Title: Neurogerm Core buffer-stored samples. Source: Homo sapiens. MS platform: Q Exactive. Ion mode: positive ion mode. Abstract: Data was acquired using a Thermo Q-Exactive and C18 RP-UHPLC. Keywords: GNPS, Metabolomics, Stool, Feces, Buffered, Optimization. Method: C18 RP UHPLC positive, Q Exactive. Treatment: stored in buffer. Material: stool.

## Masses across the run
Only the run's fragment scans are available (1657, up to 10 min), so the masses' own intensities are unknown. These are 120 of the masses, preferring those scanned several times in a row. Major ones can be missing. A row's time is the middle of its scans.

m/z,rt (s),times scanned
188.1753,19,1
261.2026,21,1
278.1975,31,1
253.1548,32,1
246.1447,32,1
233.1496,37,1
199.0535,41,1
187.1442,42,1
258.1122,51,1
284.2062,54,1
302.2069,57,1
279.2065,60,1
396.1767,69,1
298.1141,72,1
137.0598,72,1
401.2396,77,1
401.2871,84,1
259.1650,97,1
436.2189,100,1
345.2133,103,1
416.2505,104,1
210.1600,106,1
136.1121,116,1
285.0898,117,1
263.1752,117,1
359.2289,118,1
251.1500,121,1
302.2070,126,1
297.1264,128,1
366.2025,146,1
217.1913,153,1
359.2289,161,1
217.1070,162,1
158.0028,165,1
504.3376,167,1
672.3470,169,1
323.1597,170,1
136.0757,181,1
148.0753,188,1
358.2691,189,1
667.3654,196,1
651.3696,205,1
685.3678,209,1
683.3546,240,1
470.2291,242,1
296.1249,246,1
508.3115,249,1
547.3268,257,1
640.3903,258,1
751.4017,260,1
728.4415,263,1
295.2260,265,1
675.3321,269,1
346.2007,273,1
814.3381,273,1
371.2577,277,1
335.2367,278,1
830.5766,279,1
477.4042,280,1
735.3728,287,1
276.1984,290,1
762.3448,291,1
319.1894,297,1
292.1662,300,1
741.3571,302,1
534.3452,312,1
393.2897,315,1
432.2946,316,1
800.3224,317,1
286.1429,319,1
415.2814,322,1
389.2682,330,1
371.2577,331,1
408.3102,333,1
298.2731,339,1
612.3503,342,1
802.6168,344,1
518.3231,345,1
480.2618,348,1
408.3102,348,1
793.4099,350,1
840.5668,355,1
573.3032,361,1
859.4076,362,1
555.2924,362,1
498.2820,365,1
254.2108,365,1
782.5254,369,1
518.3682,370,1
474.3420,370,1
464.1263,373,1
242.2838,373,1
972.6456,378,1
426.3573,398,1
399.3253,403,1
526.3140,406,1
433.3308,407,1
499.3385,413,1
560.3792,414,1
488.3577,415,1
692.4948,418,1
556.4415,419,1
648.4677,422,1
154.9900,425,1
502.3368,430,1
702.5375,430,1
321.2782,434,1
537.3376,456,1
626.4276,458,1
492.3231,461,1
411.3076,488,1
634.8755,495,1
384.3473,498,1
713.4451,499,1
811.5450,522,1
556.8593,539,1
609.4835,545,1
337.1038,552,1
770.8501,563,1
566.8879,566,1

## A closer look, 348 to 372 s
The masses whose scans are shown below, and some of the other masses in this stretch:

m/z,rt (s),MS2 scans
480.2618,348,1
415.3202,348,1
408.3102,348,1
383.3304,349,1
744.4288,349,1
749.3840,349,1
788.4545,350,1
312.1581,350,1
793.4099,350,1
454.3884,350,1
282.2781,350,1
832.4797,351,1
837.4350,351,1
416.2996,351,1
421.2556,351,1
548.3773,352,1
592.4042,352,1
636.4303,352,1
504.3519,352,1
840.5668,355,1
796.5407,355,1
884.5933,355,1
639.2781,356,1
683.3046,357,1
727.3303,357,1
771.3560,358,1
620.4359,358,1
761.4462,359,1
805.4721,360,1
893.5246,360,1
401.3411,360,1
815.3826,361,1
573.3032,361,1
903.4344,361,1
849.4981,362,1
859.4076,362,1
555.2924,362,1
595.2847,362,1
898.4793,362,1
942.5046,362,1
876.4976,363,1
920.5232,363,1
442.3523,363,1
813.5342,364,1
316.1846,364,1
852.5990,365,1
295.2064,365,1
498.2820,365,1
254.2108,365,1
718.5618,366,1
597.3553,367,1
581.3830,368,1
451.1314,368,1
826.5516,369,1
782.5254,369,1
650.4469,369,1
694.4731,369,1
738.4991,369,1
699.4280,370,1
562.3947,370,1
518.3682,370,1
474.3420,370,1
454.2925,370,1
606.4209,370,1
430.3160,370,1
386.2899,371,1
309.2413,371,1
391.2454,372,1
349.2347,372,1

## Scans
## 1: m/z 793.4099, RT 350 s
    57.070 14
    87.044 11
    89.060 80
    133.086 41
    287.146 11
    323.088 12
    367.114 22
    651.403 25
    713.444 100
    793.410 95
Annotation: Mass differences fit HPO3 to 713.444. Low-mass fragments fit 133.086 C6H13O3+, 89.060 C4H9O2+, 87.044 C4H7O2+, 57.070 C4H9+.

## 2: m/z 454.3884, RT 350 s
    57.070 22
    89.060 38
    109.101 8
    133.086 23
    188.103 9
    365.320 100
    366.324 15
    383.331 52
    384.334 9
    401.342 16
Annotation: C27H52NO4+; most likely C27H48O4 as [M+NH4]+. No structure assigned. Likely class: Steroids and steroid derivatives.
Assigned peaks:
  57.070 C4H9+
  109.101 C8H13+
  365.320 C27H41+
  383.331 C27H43O+
  401.342 C27H45O2+ (2 H2O + NH3 lost)
Ranked candidates for C27H48O4 [M+NH4]+:
  0.11 Cholestane-3,7,12,25-tetrol, CC(CCCC(C)(C)O)C1CCC2C3C(O)CC4CC(O)CCC4(C)C3CC(O)C12C
  0.08 5beta-cholestane-3alpha,7alpha,12alpha,26-tetrol, CC(CO)CCCC(C)C1CCC2C3C(O)CC4CC(O)CCC4(C)C3CC(O)C12C
  0.05 5beta-cholestane-3alpha,7alpha,12alpha,24-tetrol, CC(C)C(O)CCC(C)C1CCC2C3C(O)CC4CC(O)CCC4(C)C3CC(O)C12C
  0.03 5beta-Cholestane-3alpha,7alpha,12alpha,23-tetrol, CC(C)CC(O)CC(C)C1CCC2C3C(O)CC4CC(O)CCC4(C)C3CC(O)C12C
  0.73 none of these

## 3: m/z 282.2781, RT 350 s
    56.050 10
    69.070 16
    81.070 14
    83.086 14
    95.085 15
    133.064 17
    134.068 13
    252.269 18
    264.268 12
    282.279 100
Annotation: The ion is C18H36NO+.
Assigned peaks:
  56.050 C3H6N+
  69.070 C5H9+
  81.070 C6H9+
  83.086 C6H11+ (C12H25NO lost)
  95.085 C7H11+ (C11H25NO lost)
  252.269 C17H34N+ (CH2O lost)
  264.268 C18H34N+ (H2O lost)
  282.279 C18H36NO+ precursor

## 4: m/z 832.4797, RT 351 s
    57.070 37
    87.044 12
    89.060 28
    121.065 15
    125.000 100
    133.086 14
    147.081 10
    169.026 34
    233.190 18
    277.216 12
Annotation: Low-mass fragments fit 133.086 C6H13O3+, 121.065 C8H9O+, 89.060 C4H9O2+, 87.044 C4H7O2+, 57.070 C4H9+.

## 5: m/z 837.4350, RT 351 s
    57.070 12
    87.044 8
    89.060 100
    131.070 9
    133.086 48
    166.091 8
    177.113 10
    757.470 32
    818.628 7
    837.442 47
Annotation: Mass differences fit HPO3 to 757.470. Low-mass fragments fit 131.070 C6H11O3+, 89.060 C4H9O2+, 87.044 C4H7O2+, 57.070 C4H9+.

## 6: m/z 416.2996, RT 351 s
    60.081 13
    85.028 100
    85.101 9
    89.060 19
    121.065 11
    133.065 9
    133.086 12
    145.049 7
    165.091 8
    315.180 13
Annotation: Lipid: CAR 15:1;O2 (C22H41NO6, [M+H]+).
Assigned peaks:
  60.081 C3H10N+
  85.028 C4H5O2+
  85.101 C6H13+
  121.065 C8H9O+
  133.065 C9H9O+
  145.049 C6H9O4+
  165.091 C10H13O2+
  315.180 C16H27O6+ (C6H15N lost)

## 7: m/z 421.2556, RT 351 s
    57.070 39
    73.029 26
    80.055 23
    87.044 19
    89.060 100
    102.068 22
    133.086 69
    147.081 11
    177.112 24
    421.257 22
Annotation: Tentative composition C22H38NaO6+. Another ion of the same compound would help confirm this.
Assigned peaks:
  57.070 C4H9+
  73.029 C3H5O2+
  87.044 C4H7O2+
  147.081 C10H11O+
  421.257 C22H38NaO6+ precursor

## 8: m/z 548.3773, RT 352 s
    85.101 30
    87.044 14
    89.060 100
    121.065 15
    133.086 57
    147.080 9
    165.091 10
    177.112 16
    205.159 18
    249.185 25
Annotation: C28H54NO9+; most likely C28H50O9 as [M+NH4]+. No structure assigned.
Assigned peaks:
  85.101 C6H13+
  87.044 C4H7O2+
  89.060 C4H9O2+
  121.065 C8H9O+
  133.086 C6H13O3+
  147.080 C10H11O+
  165.091 C10H13O2+
  177.112 C8H17O4+
  205.159 C14H21O+
  249.185 C16H25O2+

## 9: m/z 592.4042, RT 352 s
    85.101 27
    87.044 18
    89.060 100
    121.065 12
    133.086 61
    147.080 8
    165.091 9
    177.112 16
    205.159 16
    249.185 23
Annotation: Level 3: related to the [M+NH4]+ ion of Nonoxynol-9, CCCCCCCCCc1ccc(OCCOCCOCCOCCOCCOCCOCCOCCOCCO)cc1, with -C3H6 (-42.0470 Da). So [M+NH4]+ of C30H54O10. The formula is firmer than the structure.
Assigned peaks:
  85.101 C6H13+
  87.044 C4H7O2+
  89.060 C4H9O2+
  121.065 C8H9O+
  133.086 C6H13O3+
  147.080 C10H11O+
  165.091 C10H13O2+
  177.112 C8H17O4+
  205.159 C14H21O+
  249.185 C16H25O2+

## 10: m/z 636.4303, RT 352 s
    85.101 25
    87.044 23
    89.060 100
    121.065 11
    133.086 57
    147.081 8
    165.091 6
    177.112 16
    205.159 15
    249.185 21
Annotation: Level 3: related to the [M+NH4]+ ion of Nonoxynol-9, CCCCCCCCCc1ccc(OCCOCCOCCOCCOCCOCCOCCOCCOCCO)cc1, with +O -CH2 (+1.9793 Da). So [M+NH4]+ of C32H58O11. The link is tentative.
Assigned peaks:
  85.101 C6H13+
  87.044 C4H7O2+
  89.060 C4H9O2+
  121.065 C8H9O+
  133.086 C6H13O3+
  147.081 C10H11O+
  165.091 C10H13O2+
  177.112 C8H17O4+
  249.185 C16H25O2+

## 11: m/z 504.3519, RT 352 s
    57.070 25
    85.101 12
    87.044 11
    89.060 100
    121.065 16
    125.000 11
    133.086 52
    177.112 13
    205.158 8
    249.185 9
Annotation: C26H50NO8+; most likely C26H46O8 as [M+NH4]+. No structure assigned. Likely class: Benzene and substituted derivatives.
Assigned peaks:
  57.070 C4H9+
  85.101 C6H13+
  87.044 C4H7O2+
  89.060 C4H9O2+
  121.065 C8H9O+
  133.086 C6H13O3+
  177.112 C8H17O4+
  205.158 C14H21O+
  249.185 C16H25O2+

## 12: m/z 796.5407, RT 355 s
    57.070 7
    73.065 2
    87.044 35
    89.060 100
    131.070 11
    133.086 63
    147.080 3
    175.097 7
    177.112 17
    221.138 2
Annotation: C40H78NO14+; most likely C40H74O14 as [M+NH4]+. No structure assigned.
Assigned peaks:
  57.070 C4H9+
  87.044 C4H7O2+
  89.060 C4H9O2+
  131.070 C6H11O3+
  133.086 C6H13O3+
  175.097 C8H15O4+
  177.112 C8H17O4+
Ranked candidates for C40H74O14 [M+NH4]+:
  0.48 Triton X-100.13, CC(C)(C)CC(C)(C)c1ccc(OCCOCCOCCOCCOCCOCCOCCOCCOCCOCCOCCOCCOCCO)cc1
  0.15 CCCCCCCCc1ccc(OCCOCCOCCOCCOCCOCCOCCOCCOCCOCCOCCOCCOCCO)cc1
  0.37 none of these

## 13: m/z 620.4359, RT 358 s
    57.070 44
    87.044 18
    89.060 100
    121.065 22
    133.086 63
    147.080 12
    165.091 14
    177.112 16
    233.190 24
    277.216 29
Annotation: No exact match. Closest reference: Nonoxynol-9, CCCCCCCCCc1ccc(OCCOCCOCCOCCOCCOCCOCCOCCOCCO)cc1 ([M+NH4]+ 634.4525), shifted by -14.0157 (-CH2). Formula C32H58O10, [M+NH4]+. Probably one CH2 fewer (demethylated form or lower homolog); the site is not known.
Assigned peaks:
  57.070 C4H9+
  87.044 C4H7O2+
  89.060 C4H9O2+
  121.065 C8H9O+
  133.086 C6H13O3+
  147.080 C10H11O+
  165.091 C10H13O2+
  177.112 C8H17O4+
  233.190 C16H25O+
  277.216 C18H29O2+

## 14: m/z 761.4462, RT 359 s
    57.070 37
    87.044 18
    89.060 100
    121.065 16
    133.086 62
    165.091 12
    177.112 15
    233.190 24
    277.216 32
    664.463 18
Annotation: Low-mass fragments fit 133.086 C6H13O3+, 121.065 C8H9O+, 89.060 C4H9O2+, 87.044 C4H7O2+, 57.070 C4H9+.

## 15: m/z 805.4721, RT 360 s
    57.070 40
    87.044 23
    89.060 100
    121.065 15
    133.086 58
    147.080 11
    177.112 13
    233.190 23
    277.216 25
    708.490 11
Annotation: Low-mass fragments fit 133.086 C6H13O3+, 121.065 C8H9O+, 89.060 C4H9O2+, 87.044 C4H7O2+, 57.070 C4H9+.

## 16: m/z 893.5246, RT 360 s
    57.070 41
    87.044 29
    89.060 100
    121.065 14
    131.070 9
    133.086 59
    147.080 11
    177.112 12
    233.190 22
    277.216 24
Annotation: Low-mass fragments fit 133.086 C6H13O3+, 131.070 C6H11O3+, 121.065 C8H9O+, 89.060 C4H9O2+, 87.044 C4H7O2+, 57.070 C4H9+.

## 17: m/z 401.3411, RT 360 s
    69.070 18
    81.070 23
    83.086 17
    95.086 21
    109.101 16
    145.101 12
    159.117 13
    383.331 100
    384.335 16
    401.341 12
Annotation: The ion is C27H45O2+.
Assigned peaks:
  69.070 C5H9+
  81.070 C6H9+
  83.086 C6H11+
  95.086 C7H11+
  109.101 C8H13+
  145.101 C11H13+
  159.117 C12H15+
  383.331 C27H43O+ (H2O lost)
  401.341 C27H45O2+ precursor

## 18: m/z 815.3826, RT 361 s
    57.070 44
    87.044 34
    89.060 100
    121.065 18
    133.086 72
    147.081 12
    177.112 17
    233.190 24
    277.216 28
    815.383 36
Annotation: Low-mass fragments fit 133.086 C6H13O3+, 121.065 C8H9O+, 89.060 C4H9O2+, 87.044 C4H7O2+, 57.070 C4H9+.

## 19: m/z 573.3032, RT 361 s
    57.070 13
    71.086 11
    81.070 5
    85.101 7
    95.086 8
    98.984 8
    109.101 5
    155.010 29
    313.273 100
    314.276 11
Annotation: Probably LPI 16:0, C25H49O12P, as [M+H]+.
Assigned peaks:
  57.070 C4H9+
  71.086 C5H11+
  81.070 C6H9+
  85.101 C6H13+
  95.086 C7H11+
  98.984 H4O4P+
  109.101 C8H13+
  155.010 C3H8O5P+
  313.273 C19H37O3+

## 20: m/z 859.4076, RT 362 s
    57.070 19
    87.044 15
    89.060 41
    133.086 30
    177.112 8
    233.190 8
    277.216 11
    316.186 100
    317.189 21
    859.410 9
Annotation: Low-mass fragments fit 133.086 C6H13O3+, 89.060 C4H9O2+, 87.044 C4H7O2+, 57.070 C4H9+.

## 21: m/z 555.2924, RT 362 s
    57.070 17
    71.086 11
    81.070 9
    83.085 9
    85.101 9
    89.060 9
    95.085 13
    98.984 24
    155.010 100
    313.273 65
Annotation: Elutes with scan 19, and the two masses fit one molecule, C25H49O12P, as [M+H]+ there and [M+H-H2O]+ here. Probably LPI 16:0, C25H49O12P, as [M+H-H2O]+.
Assigned peaks:
  57.070 C4H9+
  71.086 C5H11+
  81.070 C6H9+
  83.085 C6H11+
  85.101 C6H13+
  89.060 C4H9O2+
  95.085 C7H11+
  98.984 H4O4P+
  155.010 C3H8O5P+
  313.273 C19H37O3+

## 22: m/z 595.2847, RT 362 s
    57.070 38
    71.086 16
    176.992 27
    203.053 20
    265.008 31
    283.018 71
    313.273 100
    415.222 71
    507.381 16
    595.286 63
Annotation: Appears at about the same time as scan 19, and the two masses fit one molecule, C25H49O12P, as [M+H]+ there and [M+Na]+ here. Probably LPI 16:0, C25H49O12P, as [M+Na]+.
Assigned peaks:
  57.070 C4H9+
  71.086 C5H11+
  176.992 C3H7NaO5P+
  203.053 C6H12NaO6+
  265.008 C6H11NaO8P+
  283.018 C6H13NaO9P+
  313.273 C19H37O3+
  415.222 C19H37NaO6P+ (C6H12O6 lost)
  595.286 C25H49NaO12P+ precursor

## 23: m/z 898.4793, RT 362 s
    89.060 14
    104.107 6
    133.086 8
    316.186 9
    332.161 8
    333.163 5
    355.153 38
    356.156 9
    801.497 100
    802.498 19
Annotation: Low-mass fragments fit 133.086 C6H13O3+, 104.107 C5H14NO+, 89.060 C4H9O2+.

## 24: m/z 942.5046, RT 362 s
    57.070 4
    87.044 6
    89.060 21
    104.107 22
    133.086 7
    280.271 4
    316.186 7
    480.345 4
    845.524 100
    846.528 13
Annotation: Low-mass fragments fit 104.107 C5H14NO+, 89.060 C4H9O2+, 87.044 C4H7O2+.

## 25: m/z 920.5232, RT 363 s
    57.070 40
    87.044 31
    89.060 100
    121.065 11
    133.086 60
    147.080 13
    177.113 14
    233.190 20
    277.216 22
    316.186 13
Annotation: Low-mass fragments fit 133.086 C6H13O3+, 121.065 C8H9O+, 89.060 C4H9O2+, 87.044 C4H7O2+, 57.070 C4H9+.

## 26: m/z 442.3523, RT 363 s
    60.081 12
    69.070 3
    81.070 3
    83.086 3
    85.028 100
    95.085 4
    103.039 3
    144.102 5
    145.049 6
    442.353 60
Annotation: [M+H]+ of CAR 18:1;O, C25H47NO5 (rule-based lipid annotation).
Assigned peaks:
  60.081 C3H10N+
  85.028 C4H5O2+
  95.085 C7H11+
  144.102 C7H14NO2+
  145.049 C6H9O4+
  442.353 C25H48NO5+ precursor

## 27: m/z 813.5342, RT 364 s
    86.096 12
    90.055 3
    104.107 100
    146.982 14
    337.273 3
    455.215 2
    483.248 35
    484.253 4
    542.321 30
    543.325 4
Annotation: Low-mass fragments fit 104.107 C5H14NO+, 86.096 C5H12N+.

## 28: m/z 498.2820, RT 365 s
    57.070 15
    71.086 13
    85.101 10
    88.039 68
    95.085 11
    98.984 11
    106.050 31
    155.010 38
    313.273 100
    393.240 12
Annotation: A weak lead: LPS 16:0, C22H44NO9P, [M+H]+.
Assigned peaks:
  57.070 C4H9+
  71.086 C5H11+
  85.101 C6H13+
  88.039 C3H6NO2+
  95.085 C7H11+
  98.984 H4O4P+
  106.050 C3H8NO3+
  155.010 C3H8O5P+
  313.273 C19H37O3+ (C3H8NO6P lost)
  393.240 C19H38O6P+ (C3H7NO3 lost)

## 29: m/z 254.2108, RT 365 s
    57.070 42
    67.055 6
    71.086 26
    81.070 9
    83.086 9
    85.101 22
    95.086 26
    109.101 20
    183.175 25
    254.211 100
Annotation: The ion is C15H28NO2+.
Assigned peaks:
  57.070 C4H9+ (C11H19NO2 lost)
  67.055 C5H7+ (C10H21NO2 lost)
  71.086 C5H11+ (C10H17NO2 lost)
  81.070 C6H9+ (C9H19NO2 lost)
  83.086 C6H11+ (C9H17NO2 lost)
  85.101 C6H13+ (C9H15NO2 lost)
  95.086 C7H11+ (C8H17NO2 lost)
  109.101 C8H13+ (C7H15NO2 lost)
  183.175 C12H23O+ (C3H5NO lost)
  254.211 C15H28NO2+ precursor

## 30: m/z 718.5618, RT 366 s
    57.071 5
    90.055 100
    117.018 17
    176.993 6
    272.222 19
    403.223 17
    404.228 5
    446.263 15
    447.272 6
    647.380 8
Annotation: Low-mass fragments fit 90.055 C3H8NO2+, 57.071 C4H9+.

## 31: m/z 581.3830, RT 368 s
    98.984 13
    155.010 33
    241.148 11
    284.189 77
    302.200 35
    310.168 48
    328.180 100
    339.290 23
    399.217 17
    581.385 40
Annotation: Unassigned.

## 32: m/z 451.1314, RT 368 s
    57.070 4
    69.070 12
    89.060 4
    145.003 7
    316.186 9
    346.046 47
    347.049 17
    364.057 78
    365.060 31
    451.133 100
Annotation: Low-mass fragments fit 89.060 C4H9O2+, 69.070 C5H9+, 57.070 C4H9+.

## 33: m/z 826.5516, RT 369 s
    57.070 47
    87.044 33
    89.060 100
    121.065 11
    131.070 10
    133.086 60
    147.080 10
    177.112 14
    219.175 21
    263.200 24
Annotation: C41H80NO15+; most likely C41H76O15 as [M+NH4]+. No structure assigned.
Assigned peaks:
  57.070 C4H9+
  87.044 C4H7O2+
  89.060 C4H9O2+
  121.065 C8H9O+
  131.070 C6H11O3+
  133.086 C6H13O3+
  147.080 C10H11O+
  177.112 C8H17O4+
  219.175 C15H23O+
  263.200 C17H27O2+

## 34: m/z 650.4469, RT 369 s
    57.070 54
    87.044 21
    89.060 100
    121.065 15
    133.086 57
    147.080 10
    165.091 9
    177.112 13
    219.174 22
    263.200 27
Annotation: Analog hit: Nonoxynol-9 | CCCCCCCCCc1ccc(OCCOCCOCCOCCOCCOCCOCCOCCOCCO)cc1 | [M+NH4]+ | delta +15.9949 | +O. Formula C33H60O11, [M+NH4]+. Reads as an extra oxygen (hydroxylated or oxidized form). Treat the relationship as a lead only.
Assigned peaks:
  57.070 C4H9+
  87.044 C4H7O2+
  89.060 C4H9O2+
  121.065 C8H9O+
  133.086 C6H13O3+
  147.080 C10H11O+
  165.091 C10H13O2+
  177.112 C8H17O4+
  263.200 C17H27O2+

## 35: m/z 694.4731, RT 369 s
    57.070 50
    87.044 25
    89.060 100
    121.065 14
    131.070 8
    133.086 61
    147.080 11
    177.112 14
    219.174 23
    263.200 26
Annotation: C35H68NO12+; most likely C35H64O12 as [M+NH4]+. No structure assigned.
Assigned peaks:
  57.070 C4H9+
  87.044 C4H7O2+
  89.060 C4H9O2+
  121.065 C8H9O+
  131.070 C6H11O3+
  133.086 C6H13O3+
  147.080 C10H11O+
  177.112 C8H17O4+
  219.174 C15H23O+
  263.200 C17H27O2+

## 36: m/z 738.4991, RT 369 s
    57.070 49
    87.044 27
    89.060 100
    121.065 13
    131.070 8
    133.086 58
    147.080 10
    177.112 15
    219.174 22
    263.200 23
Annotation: C37H72NO13+; most likely C37H68O13 as [M+NH4]+. No structure assigned.
Assigned peaks:
  57.070 C4H9+
  87.044 C4H7O2+
  89.060 C4H9O2+
  121.065 C8H9O+
  131.070 C6H11O3+
  133.086 C6H13O3+
  147.080 C10H11O+
  177.112 C8H17O4+
  219.174 C15H23O+
  263.200 C17H27O2+

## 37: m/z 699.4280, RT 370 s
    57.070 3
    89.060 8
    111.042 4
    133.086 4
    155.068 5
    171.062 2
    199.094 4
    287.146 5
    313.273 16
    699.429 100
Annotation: Comes out with scan 35, and the two masses fit one molecule, C35H64O12, as [M+NH4]+ there and [M+Na]+ here. The ion is then C35H64NaO12+.
Assigned peaks:
  57.070 C4H9+
  89.060 C4H9O2+
  111.042 C4H8NaO2+
  133.086 C6H13O3+
  155.068 C6H12NaO3+
  171.062 C6H12NaO4+
  199.094 C8H16NaO4+
  287.146 C12H24NaO6+
  313.273 C19H37O3+
  699.429 C35H64NaO12+ precursor

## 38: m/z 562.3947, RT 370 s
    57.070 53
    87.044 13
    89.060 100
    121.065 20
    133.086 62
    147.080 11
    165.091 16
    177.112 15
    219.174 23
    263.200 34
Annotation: C29H56NO9+; most likely C29H52O9 as [M+NH4]+. No structure assigned.
Assigned peaks:
  57.070 C4H9+
  87.044 C4H7O2+
  89.060 C4H9O2+
  121.065 C8H9O+
  133.086 C6H13O3+
  147.080 C10H11O+
  165.091 C10H13O2+
  177.112 C8H17O4+
  219.174 C15H23O+
  263.200 C17H27O2+

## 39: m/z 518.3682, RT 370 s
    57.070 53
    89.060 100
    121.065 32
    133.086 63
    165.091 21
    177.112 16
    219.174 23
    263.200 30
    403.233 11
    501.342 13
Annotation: C27H52NO8+; most likely C27H48O8 as [M+NH4]+. No structure assigned.
Assigned peaks:
  57.070 C4H9+
  121.065 C8H9O+
  165.091 C10H13O2+
  219.174 C15H23O+
  263.200 C17H27O2+
  403.233 C20H35O8+ (C7H17N lost)
  501.342 C27H49O8+ (NH3 lost)

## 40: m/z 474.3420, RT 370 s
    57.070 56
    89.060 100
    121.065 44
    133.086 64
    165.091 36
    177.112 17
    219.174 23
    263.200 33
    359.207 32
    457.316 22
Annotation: C25H48NO7+; most likely C25H44O7 as [M+NH4]+. No structure assigned.
Assigned peaks:
  57.070 C4H9+
  121.065 C8H9O+
  165.091 C10H13O2+
  219.174 C15H23O+
  359.207 C18H31O7+ (C7H17N lost)
  457.316 C25H45O7+ (NH3 lost)

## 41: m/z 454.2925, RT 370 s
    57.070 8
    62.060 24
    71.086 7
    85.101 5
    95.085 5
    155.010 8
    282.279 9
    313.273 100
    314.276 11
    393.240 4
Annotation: Fragments are those of a lysophosphatidylethanolamine. Mass fits LPE 16:0, C21H44NO7P, as [M+H]+.
Assigned peaks:
  57.070 C4H9+
  62.060 C2H8NO+
  71.086 C5H11+
  85.101 C6H13+
  95.085 C7H11+
  155.010 C3H8O5P+
  282.279 C18H36NO+ (C3H9O6P lost)
  313.273 C19H37O3+ (C2H8NO4P lost)

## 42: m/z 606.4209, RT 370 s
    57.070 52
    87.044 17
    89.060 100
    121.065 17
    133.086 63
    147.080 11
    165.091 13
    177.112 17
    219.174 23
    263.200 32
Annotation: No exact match. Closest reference: Nonoxynol-9, CCCCCCCCCc1ccc(OCCOCCOCCOCCOCCOCCOCCOCCOCCO)cc1 ([M+NH4]+ 634.4525), shifted by -28.0313 (-C2H4). Formula C31H56O10, [M+NH4]+. Treat the relationship as a lead only.
Assigned peaks:
  57.070 C4H9+
  87.044 C4H7O2+
  89.060 C4H9O2+
  121.065 C8H9O+
  133.086 C6H13O3+
  147.080 C10H11O+
  165.091 C10H13O2+
  177.112 C8H17O4+
  219.174 C15H23O+
  263.200 C17H27O2+

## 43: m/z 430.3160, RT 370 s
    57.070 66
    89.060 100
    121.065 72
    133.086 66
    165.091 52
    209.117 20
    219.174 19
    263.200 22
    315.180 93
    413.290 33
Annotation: C23H44NO6+; most likely C23H40O6 as [M+NH4]+. No structure assigned.
Assigned peaks:
  57.070 C4H9+
  121.065 C8H9O+
  165.091 C10H13O2+
  209.117 C12H17O3+
  219.174 C15H23O+
  315.180 C16H27O6+ (C7H17N lost)
  413.290 C23H41O6+ (NH3 lost)

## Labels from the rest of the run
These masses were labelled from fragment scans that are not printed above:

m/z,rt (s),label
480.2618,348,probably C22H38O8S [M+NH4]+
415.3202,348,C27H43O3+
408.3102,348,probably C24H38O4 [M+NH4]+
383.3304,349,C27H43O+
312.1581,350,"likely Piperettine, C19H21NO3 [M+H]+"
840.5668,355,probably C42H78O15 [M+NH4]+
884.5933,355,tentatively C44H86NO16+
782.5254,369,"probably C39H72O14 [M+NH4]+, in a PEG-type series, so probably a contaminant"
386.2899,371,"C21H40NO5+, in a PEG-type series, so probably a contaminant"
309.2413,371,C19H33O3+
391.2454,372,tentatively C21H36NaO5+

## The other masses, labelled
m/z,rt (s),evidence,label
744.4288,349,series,"probably a PEG-type polymer or detergent, in a series with steps of C2H4O"
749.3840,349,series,"probably a PEG-type polymer or detergent, in a series with steps of C2H4O"
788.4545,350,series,"probably a PEG-type polymer or detergent, in a series with steps of C2H4O"
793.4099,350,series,"probably a PEG-type polymer or detergent, in a series with steps of C2H4O"
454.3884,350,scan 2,probably C27H48O4 [M+NH4]+
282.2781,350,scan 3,C18H36NO+
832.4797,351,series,"probably a PEG-type polymer or detergent, in a series with steps of C2H4O"
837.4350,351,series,"probably a PEG-type polymer or detergent, in a series with steps of C2H4O"
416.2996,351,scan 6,"CAR 15:1;O2, C22H41NO6 [M+H]+"
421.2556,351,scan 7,tentatively C22H38NaO6+
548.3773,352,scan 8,probably C28H50O9 [M+NH4]+
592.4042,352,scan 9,probably C30H54O10 [M+NH4]+
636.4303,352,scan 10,probably C32H58O11 [M+NH4]+
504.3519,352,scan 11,probably C26H46O8 [M+NH4]+
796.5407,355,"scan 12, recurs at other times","probably C40H74O14 [M+NH4]+ (perhaps background, or a peak's tail)"
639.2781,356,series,"probably a PEG-type polymer or detergent, in a series with steps of C2H4O"
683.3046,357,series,"probably a PEG-type polymer or detergent, in a series with steps of C2H4O"
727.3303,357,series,"probably a PEG-type polymer or detergent, in a series with steps of C2H4O"
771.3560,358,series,"probably a PEG-type polymer or detergent, in a series with steps of C2H4O"
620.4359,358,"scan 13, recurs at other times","probably C32H58O10 [M+NH4]+ (perhaps background, or a peak's tail)"
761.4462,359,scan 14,no label
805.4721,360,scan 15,no label
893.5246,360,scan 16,no label
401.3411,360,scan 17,C27H45O2+
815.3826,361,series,"probably a PEG-type polymer or detergent, in a series with steps of C2H4O"
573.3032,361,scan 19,"likely LPI 16:0, C25H49O12P [M+H]+"
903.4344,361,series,"probably a PEG-type polymer or detergent, in a series with steps of C2H4O"
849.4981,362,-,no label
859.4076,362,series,"probably a PEG-type polymer or detergent, in a series with steps of C2H4O"
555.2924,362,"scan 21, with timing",probably [M+H-H2O]+ of the molecule that gives 573.3032 (likely LPI 16:0)
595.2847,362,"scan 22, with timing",probably [M+Na]+ of the molecule that gives 573.3032 (likely LPI 16:0)
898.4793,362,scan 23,no label
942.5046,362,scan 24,no label
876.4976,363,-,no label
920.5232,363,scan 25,no label
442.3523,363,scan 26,"CAR 18:1;O, C25H47NO5 [M+H]+"
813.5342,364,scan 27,no label
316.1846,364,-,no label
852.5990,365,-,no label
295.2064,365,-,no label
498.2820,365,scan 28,"tentatively LPS 16:0, C22H44NO9P [M+H]+"
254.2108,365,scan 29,C15H28NO2+
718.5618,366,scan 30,no label
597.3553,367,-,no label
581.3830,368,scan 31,no label
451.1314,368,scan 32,no label
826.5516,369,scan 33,"probably C41H76O15 [M+NH4]+, in a PEG-type series, so probably a contaminant"
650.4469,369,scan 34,"probably C33H60O11 [M+NH4]+, in a PEG-type series, so probably a contaminant"
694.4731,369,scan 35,"probably C35H64O12 [M+NH4]+, in a PEG-type series, so probably a contaminant"
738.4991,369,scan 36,"probably C37H68O13 [M+NH4]+, in a PEG-type series, so probably a contaminant"
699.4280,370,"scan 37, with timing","probably [M+Na]+ of the molecule that gives 694.4731 (C35H64O12), in a PEG-type series, so probably a contaminant"
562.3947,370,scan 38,"probably C29H52O9 [M+NH4]+, in a PEG-type series, so probably a contaminant"
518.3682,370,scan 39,"probably C27H48O8 [M+NH4]+, in a PEG-type series, so probably a contaminant"
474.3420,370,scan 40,"probably C25H44O7 [M+NH4]+, in a PEG-type series, so probably a contaminant"
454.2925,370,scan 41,"LPE 16:0, C21H44NO7P [M+H]+"
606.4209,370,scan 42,"probably C31H56O10 [M+NH4]+, in a PEG-type series, so probably a contaminant"
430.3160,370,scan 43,"probably C23H40O6 [M+NH4]+, in a PEG-type series, so probably a contaminant"
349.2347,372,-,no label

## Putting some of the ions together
- At 361 s, 3 masses probably come from one molecule, likely LPI 16:0 (C25H49O12P): 573.3032 [M+H]+, 595.2847 [M+Na]+ and 555.2924 [M+H-H2O]+.
- At 369 s, 2 masses probably come from one molecule, C35H64O12, in a PEG-type series, so probably a contaminant: 694.4731 [M+NH4]+ and 699.4280 [M+Na]+.